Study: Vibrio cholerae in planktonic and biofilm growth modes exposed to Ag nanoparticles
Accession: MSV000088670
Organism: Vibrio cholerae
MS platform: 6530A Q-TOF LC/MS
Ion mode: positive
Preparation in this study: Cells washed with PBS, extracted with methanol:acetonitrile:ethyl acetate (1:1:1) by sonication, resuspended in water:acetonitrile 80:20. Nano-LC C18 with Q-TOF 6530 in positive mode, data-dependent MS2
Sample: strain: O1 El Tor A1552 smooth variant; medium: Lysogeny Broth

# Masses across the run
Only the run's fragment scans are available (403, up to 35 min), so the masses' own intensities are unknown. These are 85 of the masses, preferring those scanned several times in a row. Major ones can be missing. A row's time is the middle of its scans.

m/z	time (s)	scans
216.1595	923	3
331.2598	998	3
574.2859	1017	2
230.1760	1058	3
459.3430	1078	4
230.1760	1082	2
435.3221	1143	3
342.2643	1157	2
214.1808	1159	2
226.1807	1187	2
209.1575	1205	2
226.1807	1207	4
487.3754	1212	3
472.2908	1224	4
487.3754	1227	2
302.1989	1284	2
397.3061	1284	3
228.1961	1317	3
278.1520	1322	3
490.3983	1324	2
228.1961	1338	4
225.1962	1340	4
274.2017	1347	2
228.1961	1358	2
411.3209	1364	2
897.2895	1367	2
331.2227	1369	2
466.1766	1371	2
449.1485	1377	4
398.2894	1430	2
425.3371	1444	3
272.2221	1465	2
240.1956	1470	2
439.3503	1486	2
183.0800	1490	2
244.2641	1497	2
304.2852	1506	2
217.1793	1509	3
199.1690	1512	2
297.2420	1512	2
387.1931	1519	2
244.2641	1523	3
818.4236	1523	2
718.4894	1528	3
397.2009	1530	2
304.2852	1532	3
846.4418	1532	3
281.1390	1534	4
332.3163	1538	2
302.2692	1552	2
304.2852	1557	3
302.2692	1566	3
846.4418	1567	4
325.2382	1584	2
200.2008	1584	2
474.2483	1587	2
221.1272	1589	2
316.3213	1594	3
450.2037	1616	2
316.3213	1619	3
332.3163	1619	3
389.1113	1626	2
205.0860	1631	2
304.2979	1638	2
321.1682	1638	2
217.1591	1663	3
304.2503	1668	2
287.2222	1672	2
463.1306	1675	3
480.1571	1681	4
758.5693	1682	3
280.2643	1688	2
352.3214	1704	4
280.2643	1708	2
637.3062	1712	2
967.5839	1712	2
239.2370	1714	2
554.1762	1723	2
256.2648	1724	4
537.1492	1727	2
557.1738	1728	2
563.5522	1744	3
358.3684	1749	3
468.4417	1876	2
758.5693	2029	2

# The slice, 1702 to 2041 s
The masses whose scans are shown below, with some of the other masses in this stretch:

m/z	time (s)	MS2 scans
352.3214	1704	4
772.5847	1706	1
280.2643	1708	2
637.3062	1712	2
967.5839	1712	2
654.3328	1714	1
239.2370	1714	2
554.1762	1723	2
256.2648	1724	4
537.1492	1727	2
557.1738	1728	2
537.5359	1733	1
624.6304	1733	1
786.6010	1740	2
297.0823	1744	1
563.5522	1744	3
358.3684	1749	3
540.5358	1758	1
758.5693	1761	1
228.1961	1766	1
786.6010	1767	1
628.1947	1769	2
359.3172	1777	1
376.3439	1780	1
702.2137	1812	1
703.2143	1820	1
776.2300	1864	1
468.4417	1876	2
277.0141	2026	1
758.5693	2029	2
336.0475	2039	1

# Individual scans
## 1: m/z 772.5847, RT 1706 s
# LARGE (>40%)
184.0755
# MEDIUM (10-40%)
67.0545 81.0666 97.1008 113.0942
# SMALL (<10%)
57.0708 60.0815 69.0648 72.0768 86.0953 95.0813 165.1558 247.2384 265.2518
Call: C43H83NO8P+; most likely C43H82NO8P as [M+H]+. No structure assigned.
Peak formulas, by exact mass:
- 265.2518 C18H33O+
- 184.0755 C12H10NO+
- 97.1008 C7H13+
- 86.0953 C5H12N+
- 67.0545 C5H7+
- 60.0815 C3H10N+
- 57.0708 C4H9+

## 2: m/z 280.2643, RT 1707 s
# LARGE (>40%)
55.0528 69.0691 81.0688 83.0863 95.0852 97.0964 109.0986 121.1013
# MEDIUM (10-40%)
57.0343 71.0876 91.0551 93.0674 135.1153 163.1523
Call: Composition C18H34NO+; not identified further.
Peak formulas, by exact mass:
- 135.1153 C10H15+ (C8H19NO lost)
- 121.1013 C9H13+ (C9H21NO lost)
- 95.0852 C7H11+ (C11H23NO lost)
- 83.0863 C6H11+ (C12H23NO lost)
- 81.0688 C6H9+ (C12H25NO lost)
- 69.0691 C5H9+
- 57.0343 C3H5O+
- 55.0528 C4H7+

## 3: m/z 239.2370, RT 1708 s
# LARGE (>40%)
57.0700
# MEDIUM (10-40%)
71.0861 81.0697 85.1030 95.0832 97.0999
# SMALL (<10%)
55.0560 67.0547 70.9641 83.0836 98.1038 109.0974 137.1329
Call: Composition C16H31O+; not identified further.
Peak formulas, by exact mass:
- 97.0999 C7H13+ (C9H18O lost)
- 81.0697 C6H9+ (C10H22O lost)
- 71.0861 C5H11+ (C11H20O lost)
- 67.0547 C5H7+ (C11H24O lost)
- 57.0700 C4H9+ (C12H22O lost)

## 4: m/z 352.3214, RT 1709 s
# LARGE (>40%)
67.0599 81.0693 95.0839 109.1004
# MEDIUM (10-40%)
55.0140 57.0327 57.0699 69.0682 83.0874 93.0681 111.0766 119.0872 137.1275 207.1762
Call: Composition C22H42NO2+; not identified further.
Peak formulas, by exact mass:
- 109.1004 C8H13+
- 95.0839 C7H11+
- 81.0693 C6H9+
- 57.0699 C4H9+
- 57.0327 C3H5O+

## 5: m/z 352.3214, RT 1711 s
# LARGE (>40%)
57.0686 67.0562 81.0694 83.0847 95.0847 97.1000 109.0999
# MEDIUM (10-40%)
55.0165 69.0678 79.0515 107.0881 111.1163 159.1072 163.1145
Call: Composition C22H42NO2+; not identified further.
Peak formulas, by exact mass:
- 111.1163 C8H15+
- 109.0999 C8H13+
- 97.1000 C7H13+
- 95.0847 C7H11+
- 83.0847 C6H11+
- 81.0694 C6H9+
- 57.0686 C4H9+
- 55.0165 C3H3O+

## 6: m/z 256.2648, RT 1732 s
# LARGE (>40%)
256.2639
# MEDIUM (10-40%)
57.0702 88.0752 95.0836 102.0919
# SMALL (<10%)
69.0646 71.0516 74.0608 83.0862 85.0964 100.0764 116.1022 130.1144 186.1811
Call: Composition C16H34NO+; not identified further. Class: Fatty Acyls. May be an in-source fragment.
Peak formulas, by exact mass:
- 256.2639 C16H34NO+ (precursor)
- 102.0919 C5H12NO+ (C11H22 lost)
- 100.0764 C5H10NO+ (C11H24 lost)
- 88.0752 C4H10NO+ (C12H24 lost)
- 83.0862 C6H11+ (C10H23NO lost)
- 74.0608 C3H8NO+ (C13H26 lost)
- 57.0702 C4H9+ (C12H25NO lost)

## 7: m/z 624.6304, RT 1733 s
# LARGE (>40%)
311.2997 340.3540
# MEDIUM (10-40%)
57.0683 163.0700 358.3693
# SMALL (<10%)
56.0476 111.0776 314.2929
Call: Tentative composition C40H82NO3+. The call may need more than this one scan.

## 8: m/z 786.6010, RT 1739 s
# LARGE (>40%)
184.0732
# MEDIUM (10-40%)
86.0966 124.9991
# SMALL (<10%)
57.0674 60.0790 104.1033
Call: Lipid: PC 36:2 (C44H84NO8P, [M+H]+).
Peak formulas, by exact mass:
- 184.0732 C5H15NO4P+
- 124.9991 C2H6O4P+
- 86.0966 C5H12N+

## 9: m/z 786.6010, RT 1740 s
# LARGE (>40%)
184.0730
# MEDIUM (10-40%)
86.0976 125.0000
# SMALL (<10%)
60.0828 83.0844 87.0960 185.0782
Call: [M+H]+ of PC 36:2, C44H84NO8P (rule-based lipid annotation).
Peak formulas, by exact mass:
- 184.0730 C5H15NO4P+
- 125.0000 C2H6O4P+

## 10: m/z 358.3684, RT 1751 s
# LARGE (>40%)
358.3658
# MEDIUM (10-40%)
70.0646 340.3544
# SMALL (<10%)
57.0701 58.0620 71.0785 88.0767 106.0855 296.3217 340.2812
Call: Composition C22H48NO2+; not identified further.
Peak formulas, by exact mass:
- 358.3658 C22H48NO2+ (precursor)
- 340.3544 C22H46NO+ (H2O lost)
- 57.0701 C4H9+

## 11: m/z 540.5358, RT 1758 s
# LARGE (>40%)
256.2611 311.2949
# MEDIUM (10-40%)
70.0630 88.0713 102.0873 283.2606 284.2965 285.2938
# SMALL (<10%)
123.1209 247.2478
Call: Composition C34H70NO3+; not identified further. A better scan would help confirm this.
Peak formulas, by exact mass:
- 311.2949 C20H39O2+
- 283.2606 C18H35O2+
- 256.2611 C16H34NO+

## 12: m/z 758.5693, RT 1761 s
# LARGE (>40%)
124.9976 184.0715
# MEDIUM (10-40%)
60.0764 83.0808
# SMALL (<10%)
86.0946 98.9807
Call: phosphatidylcholine; PC 34:2; C42H80NO8P; [M+H]+.
Peak formulas, by exact mass:
- 184.0715 C5H15NO4P+

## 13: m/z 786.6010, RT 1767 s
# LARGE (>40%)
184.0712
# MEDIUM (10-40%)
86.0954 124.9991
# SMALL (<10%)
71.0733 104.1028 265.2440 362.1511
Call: [M+H]+ of PC 36:2, C44H84NO8P (rule-based lipid annotation).
Peak formulas, by exact mass:
- 184.0712 C5H15NO4P+
- 124.9991 C2H6O4P+
- 86.0954 C5H12N+

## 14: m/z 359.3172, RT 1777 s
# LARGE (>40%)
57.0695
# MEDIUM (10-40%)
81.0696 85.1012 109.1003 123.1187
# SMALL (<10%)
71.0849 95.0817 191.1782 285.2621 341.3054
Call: [M+H]+ of MG 18:0, C21H42O4.
Peak formulas, by exact mass:
- 341.3054 C21H41O3+ (H2O lost)
- 191.1782 C14H23+
- 109.1003 C8H13+
- 85.1012 C6H13+
- 81.0696 C6H9+
- 71.0849 C5H11+
- 57.0695 C4H9+

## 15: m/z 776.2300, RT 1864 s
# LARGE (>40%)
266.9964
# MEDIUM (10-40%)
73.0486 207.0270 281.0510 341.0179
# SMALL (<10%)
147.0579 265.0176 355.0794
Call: Reads as siloxane background ion.

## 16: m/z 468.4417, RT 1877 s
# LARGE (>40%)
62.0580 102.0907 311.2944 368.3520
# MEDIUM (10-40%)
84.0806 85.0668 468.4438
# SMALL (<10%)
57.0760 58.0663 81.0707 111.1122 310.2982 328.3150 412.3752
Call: Likely CCCCCCCCCCCCCCCCCC(=O)OCCN1C(C)(C)CC(O)CC1(C)C or a close isomer (C29H57NO3, [M+H]+). Class: Fatty Acyls.
Peak formulas, by exact mass:
- 468.4438 C29H58NO3+ (precursor)
- 412.3752 C25H50NO3+ (C4H8 lost)
- 368.3520 C23H46NO2+ (C6H12O lost)
- 311.2944 C20H39O2+ (C9H19NO lost)
- 102.0907 C5H12NO+
- 84.0806 C5H10N+
- 81.0707 C6H9+

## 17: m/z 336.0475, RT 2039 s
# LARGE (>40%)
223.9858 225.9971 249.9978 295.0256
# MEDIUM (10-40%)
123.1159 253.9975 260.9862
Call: Low-mass fragments fit 123.1159 C9H15+. Candidate ion formulas, none certain: C11H15NO9P+ 0.38.

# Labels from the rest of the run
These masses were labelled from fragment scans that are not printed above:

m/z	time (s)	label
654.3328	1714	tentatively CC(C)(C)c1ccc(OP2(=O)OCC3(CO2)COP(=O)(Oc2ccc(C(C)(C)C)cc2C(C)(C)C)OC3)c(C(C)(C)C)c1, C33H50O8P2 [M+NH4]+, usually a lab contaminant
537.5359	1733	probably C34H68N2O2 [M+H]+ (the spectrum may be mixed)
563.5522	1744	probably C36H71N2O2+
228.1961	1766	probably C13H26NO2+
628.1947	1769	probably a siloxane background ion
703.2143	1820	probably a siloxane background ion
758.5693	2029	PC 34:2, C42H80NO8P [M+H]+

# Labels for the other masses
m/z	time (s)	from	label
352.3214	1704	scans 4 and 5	C22H42NO2+
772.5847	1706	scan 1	probably C43H82NO8P [M+H]+
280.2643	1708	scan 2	C18H34NO+
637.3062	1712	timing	probably [M+H]+ of the molecule that gives 654.3328 (C33H50O8P2), usually a lab contaminant
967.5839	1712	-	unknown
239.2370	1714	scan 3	C16H31O+
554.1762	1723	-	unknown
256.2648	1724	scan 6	C16H34NO+
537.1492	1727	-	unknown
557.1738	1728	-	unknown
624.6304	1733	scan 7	tentatively C40H82NO3+
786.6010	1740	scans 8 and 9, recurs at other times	PC 36:2, C44H84NO8P [M+H]+ (perhaps background, or a peak's tail)
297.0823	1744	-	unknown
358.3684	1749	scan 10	C22H48NO2+
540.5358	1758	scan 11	probably C34H70NO3+
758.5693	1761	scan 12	PC 34:2, C42H80NO8P [M+H]+
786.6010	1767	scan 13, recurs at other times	PC 36:2, C44H84NO8P [M+H]+ (perhaps background, or a peak's tail)
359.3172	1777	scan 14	MG 18:0, C21H42O4 [M+H]+
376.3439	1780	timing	probably [M+NH4]+ of the molecule that gives 359.3172 (MG 18:0)
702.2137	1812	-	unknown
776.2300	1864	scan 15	probably a siloxane background ion
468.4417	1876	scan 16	likely CCCCCCCCCCCCCCCCCC(=O)OCCN1C(C)(C)CC(O)CC1(C)C or an isomer, C29H57NO3 [M+H]+, usually a lab contaminant
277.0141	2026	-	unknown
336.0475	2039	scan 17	unknown

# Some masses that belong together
- At 1714 s, 2 masses probably come from one molecule, tentatively CC(C)(C)c1ccc(OP2(=O)OCC3(CO2)COP(=O)(Oc2ccc(C(C)(C)C)cc2C(C)(C)C)OC3)c(C(C)(C)C)c1 (C33H50O8P2), usually a lab contaminant: 654.3328 [M+NH4]+ and 637.3062 [M+H]+.
- At 1777 s, 2 masses probably come from one molecule, MG 18:0 (C21H42O4): 359.3172 [M+H]+ and 376.3439 [M+NH4]+.